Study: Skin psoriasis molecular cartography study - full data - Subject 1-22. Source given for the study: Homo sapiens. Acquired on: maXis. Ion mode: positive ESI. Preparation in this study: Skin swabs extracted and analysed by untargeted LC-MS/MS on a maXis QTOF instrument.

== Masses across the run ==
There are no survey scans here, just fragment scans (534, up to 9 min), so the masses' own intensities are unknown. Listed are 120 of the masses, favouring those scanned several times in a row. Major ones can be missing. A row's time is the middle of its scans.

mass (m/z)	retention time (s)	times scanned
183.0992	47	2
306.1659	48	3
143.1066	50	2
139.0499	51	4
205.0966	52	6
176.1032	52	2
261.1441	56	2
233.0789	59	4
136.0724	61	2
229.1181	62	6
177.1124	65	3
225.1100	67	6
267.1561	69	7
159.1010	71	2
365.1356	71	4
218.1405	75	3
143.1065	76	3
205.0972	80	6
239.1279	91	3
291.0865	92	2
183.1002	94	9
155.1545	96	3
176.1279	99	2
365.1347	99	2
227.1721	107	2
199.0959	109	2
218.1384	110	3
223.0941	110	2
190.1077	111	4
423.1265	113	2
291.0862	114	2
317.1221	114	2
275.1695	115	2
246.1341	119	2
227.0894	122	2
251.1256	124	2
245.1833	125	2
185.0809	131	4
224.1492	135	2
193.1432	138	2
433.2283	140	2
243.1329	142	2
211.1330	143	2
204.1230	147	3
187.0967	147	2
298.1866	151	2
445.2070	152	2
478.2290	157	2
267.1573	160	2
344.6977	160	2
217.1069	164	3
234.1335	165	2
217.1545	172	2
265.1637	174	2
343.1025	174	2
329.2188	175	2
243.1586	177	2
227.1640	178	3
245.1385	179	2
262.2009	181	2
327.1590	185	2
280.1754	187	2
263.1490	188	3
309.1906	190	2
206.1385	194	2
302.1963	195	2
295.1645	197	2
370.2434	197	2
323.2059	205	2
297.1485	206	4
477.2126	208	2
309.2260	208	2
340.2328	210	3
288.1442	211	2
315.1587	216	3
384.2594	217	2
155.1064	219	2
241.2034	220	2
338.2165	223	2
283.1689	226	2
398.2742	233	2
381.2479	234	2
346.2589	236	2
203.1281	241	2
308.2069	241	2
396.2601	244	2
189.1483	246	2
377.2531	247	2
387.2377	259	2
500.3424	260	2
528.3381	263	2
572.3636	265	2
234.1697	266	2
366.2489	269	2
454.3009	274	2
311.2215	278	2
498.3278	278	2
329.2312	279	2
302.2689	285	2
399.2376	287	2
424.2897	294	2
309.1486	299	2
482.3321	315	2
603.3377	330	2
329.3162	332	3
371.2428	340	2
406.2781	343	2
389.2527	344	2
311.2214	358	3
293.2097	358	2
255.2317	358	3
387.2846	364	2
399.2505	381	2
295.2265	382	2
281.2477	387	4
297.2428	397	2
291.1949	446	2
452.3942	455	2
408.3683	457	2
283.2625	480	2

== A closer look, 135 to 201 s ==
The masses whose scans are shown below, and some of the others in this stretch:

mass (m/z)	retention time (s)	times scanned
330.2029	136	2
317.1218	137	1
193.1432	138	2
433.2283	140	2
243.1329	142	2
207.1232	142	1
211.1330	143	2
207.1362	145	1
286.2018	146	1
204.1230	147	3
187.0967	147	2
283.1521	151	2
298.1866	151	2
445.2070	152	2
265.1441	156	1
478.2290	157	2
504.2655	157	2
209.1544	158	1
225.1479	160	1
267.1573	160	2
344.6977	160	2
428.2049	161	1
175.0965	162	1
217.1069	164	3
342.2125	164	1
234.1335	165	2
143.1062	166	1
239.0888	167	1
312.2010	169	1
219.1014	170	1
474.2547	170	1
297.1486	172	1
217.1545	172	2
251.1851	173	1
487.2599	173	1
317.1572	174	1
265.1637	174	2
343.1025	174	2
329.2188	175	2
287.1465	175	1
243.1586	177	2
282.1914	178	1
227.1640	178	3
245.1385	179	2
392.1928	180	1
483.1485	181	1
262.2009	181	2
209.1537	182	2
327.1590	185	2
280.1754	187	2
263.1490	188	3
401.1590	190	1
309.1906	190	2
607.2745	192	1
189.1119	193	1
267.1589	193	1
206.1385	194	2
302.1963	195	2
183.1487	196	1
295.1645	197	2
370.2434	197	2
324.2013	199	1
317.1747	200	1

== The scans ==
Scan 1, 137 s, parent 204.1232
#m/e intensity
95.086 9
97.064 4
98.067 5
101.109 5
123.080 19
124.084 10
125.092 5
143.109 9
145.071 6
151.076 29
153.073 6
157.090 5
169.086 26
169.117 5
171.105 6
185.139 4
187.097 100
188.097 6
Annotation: C9H18NO4+; most likely C9H14O4 as [M+NH4]+. No structure assigned. This scan alone may not settle the call. Confidence 0.92.
Assigned peaks:
- 187.097 C9H15O4+ (NH3 lost)
- 169.086 C9H13O3+ (H2O + NH3 lost)
- 151.076 C9H11O2+ (2 H2O + NH3 lost)
- 123.080 C8H11O+
- 97.064 C6H9O+
- 95.086 C7H11+

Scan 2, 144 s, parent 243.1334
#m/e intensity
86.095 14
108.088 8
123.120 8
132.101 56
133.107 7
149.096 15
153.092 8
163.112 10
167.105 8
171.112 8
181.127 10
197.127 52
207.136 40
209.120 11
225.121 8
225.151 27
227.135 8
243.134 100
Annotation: C11H19N2O4+; most likely C11H18N2O4 as [M+H]+. No structure assigned. Confidence 0.83. Likely class: Carboxylic acids and derivatives.
Assigned peaks:
- 243.134 C11H19N2O4+ (precursor)
- 225.121 C11H17N2O3+ (H2O lost)
- 197.127 C10H17N2O2+ (CH2O2 lost)
- 171.112 C8H15N2O2+ (C3H4O2 lost)
- 153.092 C9H13O2+ (C2H6N2O2 lost)
- 149.096 C10H13O+ (CH6N2O3 lost)
- 132.101 C6H14NO2+
- 86.095 C5H12N+
Candidates for C11H18N2O4 [M+H]+, with the chance of each:
- 0.38 Pyroglutamylleucine, CC(C)CC(NC(=O)C1CCC(=O)N1)C(=O)O
- 0.04 PyroglutamylIsoleucine, CCC(C)C(NC(=O)C1CCC(=O)N1)C(=O)O
- 0.58 other

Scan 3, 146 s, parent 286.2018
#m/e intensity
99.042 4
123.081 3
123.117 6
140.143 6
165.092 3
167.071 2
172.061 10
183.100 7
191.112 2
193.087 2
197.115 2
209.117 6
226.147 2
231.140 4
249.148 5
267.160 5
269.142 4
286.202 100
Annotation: Tentative composition C15H28NO4+.

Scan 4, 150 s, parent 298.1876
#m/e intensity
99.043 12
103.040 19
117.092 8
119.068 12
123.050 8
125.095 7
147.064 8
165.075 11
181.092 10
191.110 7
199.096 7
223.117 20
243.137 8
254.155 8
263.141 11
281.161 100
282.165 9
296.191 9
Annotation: C12H28NO7+; most likely C12H24O7 as [M+NH4]+. No structure assigned. This scan alone may not settle the call. Confidence 0.84.
Assigned peaks:
- 281.161 C12H25O7+ (NH3 lost)
- 223.117 C9H19O6+ (C3H9NO lost)
- 199.096 C10H15O4+
- 165.075 C6H13O5+
- 147.064 C6H11O4+
- 103.040 C4H7O3+
- 99.043 C5H7O2+

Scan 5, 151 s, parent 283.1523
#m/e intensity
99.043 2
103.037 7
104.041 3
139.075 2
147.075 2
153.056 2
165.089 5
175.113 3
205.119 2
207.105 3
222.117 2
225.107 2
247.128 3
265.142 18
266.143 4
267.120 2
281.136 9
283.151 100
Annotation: Tentative composition C15H23O5+. This scan alone may not settle the call.

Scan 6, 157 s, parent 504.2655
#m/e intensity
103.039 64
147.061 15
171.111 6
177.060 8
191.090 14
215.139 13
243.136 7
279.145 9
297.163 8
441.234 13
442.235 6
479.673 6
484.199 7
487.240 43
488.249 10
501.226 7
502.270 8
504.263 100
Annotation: Neutral losses: NH3 to 487.240. Low-mass fragments fit 103.039 C4H7O3+. No formula scored well. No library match.

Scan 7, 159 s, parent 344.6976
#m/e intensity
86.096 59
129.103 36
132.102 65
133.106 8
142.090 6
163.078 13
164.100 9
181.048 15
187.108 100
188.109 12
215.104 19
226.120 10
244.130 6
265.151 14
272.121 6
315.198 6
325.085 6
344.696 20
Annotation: Low-mass fragments fit 129.103 C6H13N2O+, 86.096 C5H12N+. Often a marker: 86.096 (leucine or isoleucine immonium); isomers are possible. No formula scored well. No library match.

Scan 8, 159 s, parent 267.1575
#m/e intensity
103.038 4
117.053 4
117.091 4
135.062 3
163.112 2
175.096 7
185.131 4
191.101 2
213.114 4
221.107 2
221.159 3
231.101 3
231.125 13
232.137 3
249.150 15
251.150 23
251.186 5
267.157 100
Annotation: Tentative composition C15H23O4+.

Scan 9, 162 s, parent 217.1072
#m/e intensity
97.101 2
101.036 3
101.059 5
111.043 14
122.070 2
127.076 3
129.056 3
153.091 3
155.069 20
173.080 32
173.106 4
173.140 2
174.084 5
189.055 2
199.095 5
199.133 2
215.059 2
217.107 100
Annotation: Tentative composition C10H17O5+. Confidence 0.68.
Assigned peaks:
- 217.107 C10H17O5+ (precursor)
- 199.095 C10H15O4+ (H2O lost)
- 173.080 C8H13O4+ (C2H4O lost)
- 155.069 C8H11O3+ (C2H6O2 lost)
- 153.091 C9H13O2+ (CH2O2 + H2O lost)
- 129.056 C6H9O3+ (C4H8O2 lost)
- 127.076 C7H11O2+ (C3H6O3 lost)
- 111.043 C6H7O2+
- 101.059 C5H9O2+
- 97.101 C7H13+
Candidates, with the chance of each:
- 0.06 6-[2-(2-hydroxyethoxy)ethoxy]-6-oxohexanoic acid, O=C(O)CCCCC(=O)OCCOCCO as [M+H-H2O]+
- 0.05 Lactone G (AA-DEG), O=C1CCCCC(=O)OCCOCCO1 as [M+H]+
- 0.89 other

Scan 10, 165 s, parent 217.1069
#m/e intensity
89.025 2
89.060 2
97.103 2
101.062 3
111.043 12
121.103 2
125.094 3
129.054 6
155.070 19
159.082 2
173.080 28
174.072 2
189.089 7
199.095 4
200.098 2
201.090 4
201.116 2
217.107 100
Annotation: [M+H]+ of C10H16O5; best candidate, uncertain: Lactone G (AA-DEG), O=C1CCCCC(=O)OCCOCCO1. This scan alone may not settle the call. Confidence 0.58.
Assigned peaks:
- 217.107 C10H17O5+ (precursor)
- 199.095 C10H15O4+ (H2O lost)
- 173.080 C8H13O4+ (C2H4O lost)
- 155.070 C8H11O3+ (C2H6O2 lost)
- 129.054 C6H9O3+ (C4H8O2 lost)
- 111.043 C6H7O2+
- 89.060 C4H9O2+
Candidates for C10H16O5 [M+H]+, with the chance of each:
- 0.58 Lactone G (AA-DEG), O=C1CCCCC(=O)OCCOCCO1
- 0.42 other

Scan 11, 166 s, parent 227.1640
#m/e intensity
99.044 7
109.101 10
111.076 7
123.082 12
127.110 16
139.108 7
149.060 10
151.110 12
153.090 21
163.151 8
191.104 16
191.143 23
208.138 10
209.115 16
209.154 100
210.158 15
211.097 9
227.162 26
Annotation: C13H23O3+; most likely C13H22O3 as [M+H]+. No structure assigned. Confidence 0.74.
Assigned peaks:
- 227.162 C13H23O3+ (precursor)
- 209.154 C13H21O2+ (H2O lost)
- 191.143 C13H19O+ (2 H2O lost)
- 127.110 C8H15O+
- 109.101 C8H13+
- 99.044 C5H7O2+

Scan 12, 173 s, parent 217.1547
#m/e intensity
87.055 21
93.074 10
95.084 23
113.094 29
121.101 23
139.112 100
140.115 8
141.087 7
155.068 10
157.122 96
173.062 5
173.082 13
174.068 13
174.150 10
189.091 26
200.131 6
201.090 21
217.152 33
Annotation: Tentative composition C10H21N2O3+. This spectrum alone may not be enough to confirm it. Confidence 0.73.
Assigned peaks:
- 174.150 C9H20NO2+ (HNCO lost)
- 157.122 C9H17O2+ (CH4N2O lost)
- 139.112 C9H15O+ (CH6N2O2 lost)
- 121.101 C9H13+
- 87.055 C3H7N2O+

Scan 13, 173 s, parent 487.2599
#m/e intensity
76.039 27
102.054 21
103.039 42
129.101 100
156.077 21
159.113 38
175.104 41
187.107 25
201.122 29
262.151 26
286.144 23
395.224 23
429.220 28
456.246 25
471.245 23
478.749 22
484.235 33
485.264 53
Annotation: Low-mass fragments fit 103.039 C4H7O3+, 102.054 C4H8NO2+, 76.039 C2H6NO2+. No formula scored well. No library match.

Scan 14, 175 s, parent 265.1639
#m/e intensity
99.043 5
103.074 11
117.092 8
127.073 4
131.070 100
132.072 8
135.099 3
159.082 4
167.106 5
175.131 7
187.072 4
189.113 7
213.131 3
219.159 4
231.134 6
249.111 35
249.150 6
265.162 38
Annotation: C12H25O6+; most likely C12H24O6 as [M+H]+. No structure assigned. This scan alone may not settle the call. Confidence 0.80.
Assigned peaks:
- 265.162 C12H25O6+ (precursor)
- 189.113 C9H17O4+ (C3H8O2 lost)
- 167.106 C10H15O2+
- 131.070 C6H11O3+
- 103.074 C5H11O2+
- 99.043 C5H7O2+
Candidates for C12H24O6 [M+H]+, with the chance of each:
- 0.34 18-Crown-6, C1COCCOCCOCCOCCOCCO1
- 0.03 2-[2-(2-hydroxypropoxy)propoxy]propyl 2-hydroxypropanoate, CC(O)COC(C)COC(C)COC(=O)C(C)O
- 0.63 other

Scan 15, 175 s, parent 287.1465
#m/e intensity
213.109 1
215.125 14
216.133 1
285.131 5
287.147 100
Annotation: Elutes with scan 14, and together they fit one molecule, C12H24O6, as [M+H]+ there and [M+Na]+ here. The ion is then C12H24NaO6+.
Assigned peaks:
- 287.147 C12H24NaO6+ (precursor)
- 215.125 C9H20NaO4+ (C3H4O2 lost)
- 213.109 C9H18NaO4+ (C3H6O2 lost)
Candidates for C12H24O6 [M+Na]+, with the chance of each:
- 0.26 3-[2-[2-(2-propoxyethoxy)ethoxy]ethoxy]propanoic acid, CCCOCCOCCOCCOCCC(=O)O
- 0.05 CC(O)COC(C)COC(C)COC(C)C(=O)O (in silico)
- 0.69 other

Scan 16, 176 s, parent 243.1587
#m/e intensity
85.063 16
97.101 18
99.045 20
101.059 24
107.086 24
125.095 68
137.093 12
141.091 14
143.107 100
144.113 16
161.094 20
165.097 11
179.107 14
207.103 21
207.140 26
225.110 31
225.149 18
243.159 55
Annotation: C13H23O4+; most likely C13H22O4 as [M+H]+. No structure assigned. Confidence 0.83.
Assigned peaks:
- 243.159 C13H23O4+ (precursor)
- 225.149 C13H21O3+ (H2O lost)
- 179.107 C11H15O2+
- 143.107 C8H15O2+
- 141.091 C8H13O2+
- 125.095 C8H13O+
- 107.086 C8H11+
- 101.059 C5H9O2+
- 99.045 C5H7O2+
- 97.101 C7H13+

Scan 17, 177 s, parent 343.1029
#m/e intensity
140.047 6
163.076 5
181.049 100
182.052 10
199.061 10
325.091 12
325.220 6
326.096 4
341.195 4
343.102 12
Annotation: Tentatively COc1cc(C(=O)OCC2OC(O)C(O)C(O)C2O)cc(OC)c1O or a related isomer (C15H20O10, [M+H-H2O]+). Confidence 0.55. Likely class: Tannins.
Assigned peaks:
- 343.102 C15H19O9+ (precursor)
- 325.091 C15H17O8+ (H2O lost)
- 199.061 C9H11O5+
- 181.049 C9H9O4+
- 163.076 C10H11O2+

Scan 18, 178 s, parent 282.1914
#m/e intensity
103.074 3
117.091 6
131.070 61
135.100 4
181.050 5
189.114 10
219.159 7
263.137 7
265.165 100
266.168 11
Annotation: Elutes with scan 14, and together they fit one molecule, C12H24O6, as [M+H]+ there and [M+NH4]+ here. The ion is then C12H28NO6+.
Assigned peaks:
- 265.165 C12H25O6+ (NH3 lost)
- 219.159 C11H23O4+ (CH5NO2 lost)
- 131.070 C6H11O3+
- 117.091 C6H13O2+
Candidates for C12H24O6 [M+NH4]+, with the chance of each:
- 0.14 CC(O)COC(C)COC(C)COC(C)C(=O)O (in silico)
- 0.86 other

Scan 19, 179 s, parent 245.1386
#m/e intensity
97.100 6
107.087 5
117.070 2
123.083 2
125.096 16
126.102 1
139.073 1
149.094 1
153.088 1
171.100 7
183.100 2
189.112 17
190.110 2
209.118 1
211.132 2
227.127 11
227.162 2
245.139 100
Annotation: The ion is C12H21O5+. Confidence 0.96.
Assigned peaks:
- 245.139 C12H21O5+ (precursor)
- 227.127 C12H19O4+ (H2O lost)
- 209.118 C12H17O3+ (2 H2O lost)
- 189.112 C9H17O4+ (C3H4O lost)
- 183.100 C10H15O3+ (C2H6O2 lost)
- 171.100 C9H15O3+ (C3H6O2 lost)
- 125.096 C8H13O+
- 117.070 C9H9+
- 97.100 C7H13+

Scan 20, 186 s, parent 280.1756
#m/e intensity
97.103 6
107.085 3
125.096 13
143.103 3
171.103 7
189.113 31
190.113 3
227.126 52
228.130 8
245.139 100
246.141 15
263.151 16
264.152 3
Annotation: A weak lead: MG 9:1;O2, C12H22O6, [M+NH4]+. Confidence 0.54.
Assigned peaks:
- 245.139 C12H21O5+ (H2O + NH3 lost)
- 227.126 C12H19O4+ (2 H2O + NH3 lost)
- 189.113 C9H17O4+ (C3H9NO2 lost)
- 171.103 C9H15O3+
- 125.096 C8H13O+

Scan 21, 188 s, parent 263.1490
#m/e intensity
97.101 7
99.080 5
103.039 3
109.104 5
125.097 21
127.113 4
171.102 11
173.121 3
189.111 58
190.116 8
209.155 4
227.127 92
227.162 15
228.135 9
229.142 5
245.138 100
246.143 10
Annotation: Elutes with scan 20, and the two masses fit one molecule, C12H22O6, as [M+NH4]+ there and [M+H]+ here. A weak lead: MG 9:1;O2, C12H22O6, [M+H]+. Confidence 0.50.
Assigned peaks:
- 245.138 C12H21O5+ (H2O lost)
- 227.127 C12H19O4+ (2 H2O lost)
- 189.111 C9H17O4+ (C3H6O2 lost)
- 171.102 C9H15O3+ (C3H8O3 lost)
- 125.097 C8H13O+
- 99.080 C6H11O+
- 97.101 C7H13+

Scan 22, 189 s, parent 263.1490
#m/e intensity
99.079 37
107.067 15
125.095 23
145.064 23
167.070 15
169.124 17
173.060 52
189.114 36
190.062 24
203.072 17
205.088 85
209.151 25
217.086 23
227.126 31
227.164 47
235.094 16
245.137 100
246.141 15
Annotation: Comes out with scan 20, and together they fit one molecule, C12H22O6, as [M+NH4]+ there and [M+H]+ here. So this ion is probably C12H23O6+.

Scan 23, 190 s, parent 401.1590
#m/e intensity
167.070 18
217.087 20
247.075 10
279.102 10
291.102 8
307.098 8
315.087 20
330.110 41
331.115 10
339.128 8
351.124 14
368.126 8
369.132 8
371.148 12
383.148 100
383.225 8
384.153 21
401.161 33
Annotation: The ion is C22H25O7+. Confidence 1.00.
Assigned peaks:
- 401.161 C22H25O7+ (precursor)
- 383.148 C22H23O6+ (H2O lost)
- 371.148 C21H23O6+ (CH2O lost)
- 369.132 C21H21O6+ (CH4O lost)
- 351.124 C21H19O5+
- 330.110 C18H18O6+•
- 315.087 C17H15O6+ (C5H10O lost)
- 307.098 C19H15O4+
- 291.102 C19H15O3+
- 279.102 C18H15O3+
- 217.087 C13H13O3+
- 167.070 C9H11O3+

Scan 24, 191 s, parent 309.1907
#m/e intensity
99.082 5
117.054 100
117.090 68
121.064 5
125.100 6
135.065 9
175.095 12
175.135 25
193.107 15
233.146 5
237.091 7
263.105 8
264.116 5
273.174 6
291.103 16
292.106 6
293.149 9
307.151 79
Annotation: C14H29O7+; most likely C14H28O7 as [M+H]+. No structure assigned. This scan alone may not settle the call. Confidence 0.91.
Assigned peaks:
- 193.107 C8H17O5+
- 135.065 C5H11O4+
- 121.064 C8H9O+
- 117.090 C6H13O2+
- 117.054 C5H9O3+

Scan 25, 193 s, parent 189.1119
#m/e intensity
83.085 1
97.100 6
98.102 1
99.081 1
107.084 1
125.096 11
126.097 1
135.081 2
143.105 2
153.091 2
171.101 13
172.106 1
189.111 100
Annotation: Azelaic acid, C9H16O4, [M+H]+, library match (level 2). SMILES O=C(O)CCCCCCCC(=O)O Lipid shorthand: FA 9:1;O2.
Assigned peaks:
- 189.111 C9H17O4+ (precursor)
- 171.101 C9H15O3+ (H2O lost)
- 153.091 C9H13O2+ (2 H2O lost)
- 135.081 C9H11O+ (3 H2O lost)
- 125.096 C8H13O+ (CH2O2 + H2O lost)
- 107.084 C8H11+
- 97.100 C7H13+ (C2H4O4 lost)
- 83.085 C6H11+

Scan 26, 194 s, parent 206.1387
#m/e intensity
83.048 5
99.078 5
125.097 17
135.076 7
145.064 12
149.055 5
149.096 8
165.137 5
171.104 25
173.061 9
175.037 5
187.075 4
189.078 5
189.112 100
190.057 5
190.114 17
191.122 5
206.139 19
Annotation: Elutes with scan 25, and together they fit one molecule, C9H16O4, as [M+H]+ there and [M+NH4]+ here. The ion is then C9H20NO4+.
Assigned peaks:
- 206.139 C9H20NO4+ (precursor)
- 189.112 C9H17O4+ (NH3 lost)
- 125.097 C8H13O+
- 83.048 C5H7O+

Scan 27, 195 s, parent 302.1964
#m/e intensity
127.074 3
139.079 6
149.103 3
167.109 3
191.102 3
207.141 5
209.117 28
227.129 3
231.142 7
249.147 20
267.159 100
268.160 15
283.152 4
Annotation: Tentative composition C15H28NO5+. This scan alone may not settle the call. Confidence 0.81.
Assigned peaks:
- 267.159 C15H23O4+ (H2O + NH3 lost)
- 249.147 C15H21O3+ (2 H2O + NH3 lost)
- 209.117 C12H17O3+

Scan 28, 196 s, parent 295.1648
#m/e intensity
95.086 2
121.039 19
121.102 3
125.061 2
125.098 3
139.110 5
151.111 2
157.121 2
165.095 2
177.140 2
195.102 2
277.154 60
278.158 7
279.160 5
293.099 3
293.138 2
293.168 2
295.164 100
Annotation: Likely metal adduct ion. Confidence 0.53.

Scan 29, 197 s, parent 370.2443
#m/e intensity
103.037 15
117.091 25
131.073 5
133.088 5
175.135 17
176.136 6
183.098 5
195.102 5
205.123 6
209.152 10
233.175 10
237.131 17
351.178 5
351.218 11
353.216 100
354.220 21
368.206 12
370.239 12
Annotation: Neutral losses: NH3 to 353.216. Ranked ion formulas (unconfirmed): C16H36NO8+, score 0.49. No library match.

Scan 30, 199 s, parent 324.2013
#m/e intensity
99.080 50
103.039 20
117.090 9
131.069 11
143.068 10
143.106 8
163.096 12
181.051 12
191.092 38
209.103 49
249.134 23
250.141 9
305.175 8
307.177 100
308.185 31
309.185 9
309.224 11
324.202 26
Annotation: C14H30NO7+; most likely C14H26O7 as [M+NH4]+. No structure assigned. Confidence 0.95.
Assigned peaks:
- 324.202 C14H30NO7+ (precursor)
- 307.177 C14H27O7+ (NH3 lost)
- 249.134 C11H21O6+ (C3H9NO lost)
- 209.103 C8H17O6+
- 191.092 C8H15O5+
- 163.096 C7H15O4+
- 143.106 C8H15O2+
- 131.069 C6H11O3+
- 117.090 C6H13O2+
- 103.039 C4H7O3+
- 99.080 C6H11O+
Candidates for C14H26O7 [M+NH4]+, with the chance of each:
- 0.14 C=CCOCC(C)OCCOCCOCCOCC(=O)O (in silico)
- 0.86 other

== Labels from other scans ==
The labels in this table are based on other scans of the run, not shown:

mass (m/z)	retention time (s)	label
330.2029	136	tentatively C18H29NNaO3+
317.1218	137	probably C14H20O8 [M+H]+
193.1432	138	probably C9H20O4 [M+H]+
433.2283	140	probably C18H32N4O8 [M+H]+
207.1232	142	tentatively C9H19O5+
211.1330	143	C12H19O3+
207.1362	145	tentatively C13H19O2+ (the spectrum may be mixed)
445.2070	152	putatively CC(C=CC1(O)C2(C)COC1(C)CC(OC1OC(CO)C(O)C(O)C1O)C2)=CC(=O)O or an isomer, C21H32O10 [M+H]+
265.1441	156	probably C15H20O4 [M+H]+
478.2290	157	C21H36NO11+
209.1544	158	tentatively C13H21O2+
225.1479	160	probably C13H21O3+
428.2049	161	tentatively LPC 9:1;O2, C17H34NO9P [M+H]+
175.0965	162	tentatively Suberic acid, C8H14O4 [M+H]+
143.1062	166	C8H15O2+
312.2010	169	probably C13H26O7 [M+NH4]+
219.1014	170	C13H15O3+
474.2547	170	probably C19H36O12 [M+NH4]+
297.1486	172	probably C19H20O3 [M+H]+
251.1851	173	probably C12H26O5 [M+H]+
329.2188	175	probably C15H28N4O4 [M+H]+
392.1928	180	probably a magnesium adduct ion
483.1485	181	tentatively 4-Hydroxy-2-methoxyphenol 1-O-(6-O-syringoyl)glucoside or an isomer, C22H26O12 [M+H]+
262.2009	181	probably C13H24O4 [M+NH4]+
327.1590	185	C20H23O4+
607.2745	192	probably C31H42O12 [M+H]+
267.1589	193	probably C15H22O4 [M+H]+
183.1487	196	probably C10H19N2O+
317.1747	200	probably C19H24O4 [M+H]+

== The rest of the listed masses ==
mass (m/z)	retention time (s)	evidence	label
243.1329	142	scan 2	probably C11H18N2O4 [M+H]+
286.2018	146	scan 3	tentatively C15H28NO4+
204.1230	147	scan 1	probably C9H14O4 [M+NH4]+
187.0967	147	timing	probably [M+H]+ of the molecule that gives 204.1230 (C9H14O4)
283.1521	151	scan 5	tentatively C15H23O5+
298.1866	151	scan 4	probably C12H24O7 [M+NH4]+
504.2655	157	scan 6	unassigned
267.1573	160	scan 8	tentatively C15H23O4+
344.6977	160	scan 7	unassigned
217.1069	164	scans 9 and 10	tentatively Lactone G (AA-DEG), C10H16O5 [M+H]+, usually a lab contaminant
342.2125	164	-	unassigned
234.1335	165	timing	probably [M+NH4]+ of the molecule that gives 217.1069 (tentatively Lactone G (AA-DEG)), usually a lab contaminant
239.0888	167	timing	probably [M+Na]+ of the molecule that gives 217.1069 (tentatively Lactone G (AA-DEG)), usually a lab contaminant
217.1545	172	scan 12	tentatively C10H21N2O3+
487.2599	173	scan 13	unassigned
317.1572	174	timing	probably [M+Na]+ of the molecule that gives 312.2010 (C13H26O7)
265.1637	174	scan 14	probably C12H24O6 [M+H]+
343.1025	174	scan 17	tentatively COc1cc(C(=O)OCC2OC(O)C(O)C(O)C2O)cc(OC)c1O or an isomer, C15H20O10 [M+H-H2O]+
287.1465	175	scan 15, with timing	probably [M+Na]+ of the molecule that gives 265.1637 (C12H24O6)
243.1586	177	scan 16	probably C13H22O4 [M+H]+
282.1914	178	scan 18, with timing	probably [M+NH4]+ of the molecule that gives 265.1637 (C12H24O6)
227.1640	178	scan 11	probably C13H22O3 [M+H]+
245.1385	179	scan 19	C12H21O5+
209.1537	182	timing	probably [M+H-H2O]+ of the molecule that gives 227.1640 (C13H22O3)
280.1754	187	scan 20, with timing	probably [M+NH4]+ of the molecule that gives 263.1490 (tentatively MG 9:1;O2)
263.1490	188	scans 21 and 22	tentatively MG 9:1;O2, C12H22O6 [M+H]+
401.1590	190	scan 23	C22H25O7+
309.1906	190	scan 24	probably C14H28O7 [M+H]+
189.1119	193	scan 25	putatively Azelaic acid, C9H16O4 [M+H]+
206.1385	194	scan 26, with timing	probably [M+NH4]+ of the molecule that gives 189.1119 (putatively Azelaic acid)
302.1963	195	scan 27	tentatively C15H28NO5+
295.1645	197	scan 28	probably a metal adduct ion
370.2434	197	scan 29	unassigned
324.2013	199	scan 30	probably C14H26O7 [M+NH4]+, in a PEG-type series, so probably a contaminant

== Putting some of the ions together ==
- At 147 s, 2 masses probably come from one molecule, C9H14O4: 204.1230 [M+NH4]+ and 187.0967 [M+H]+.
- At 164 s, 3 masses probably come from one molecule, tentatively Lactone G (AA-DEG) (C10H16O5), usually a lab contaminant: 217.1069 [M+H]+, 239.0888 [M+Na]+ and 234.1335 [M+NH4]+.
- At 169 s, 2 masses probably come from one molecule, C13H26O7: 312.2010 [M+NH4]+ and 317.1572 [M+Na]+.
- At 174 s, 3 masses probably come from one molecule, C12H24O6: 265.1637 [M+H]+, 287.1465 [M+Na]+ and 282.1914 [M+NH4]+.
- At 178 s, 2 masses probably come from one molecule, C13H22O3: 227.1640 [M+H]+ and 209.1537 [M+H-H2O]+.
- At 188 s, 2 masses probably come from one molecule, tentatively MG 9:1;O2 (C12H22O6): 263.1490 [M+H]+ and 280.1754 [M+NH4]+.
- At 193 s, 2 masses probably come from one molecule, putatively Azelaic acid (C9H16O4): 189.1119 [M+H]+ and 206.1385 [M+NH4]+.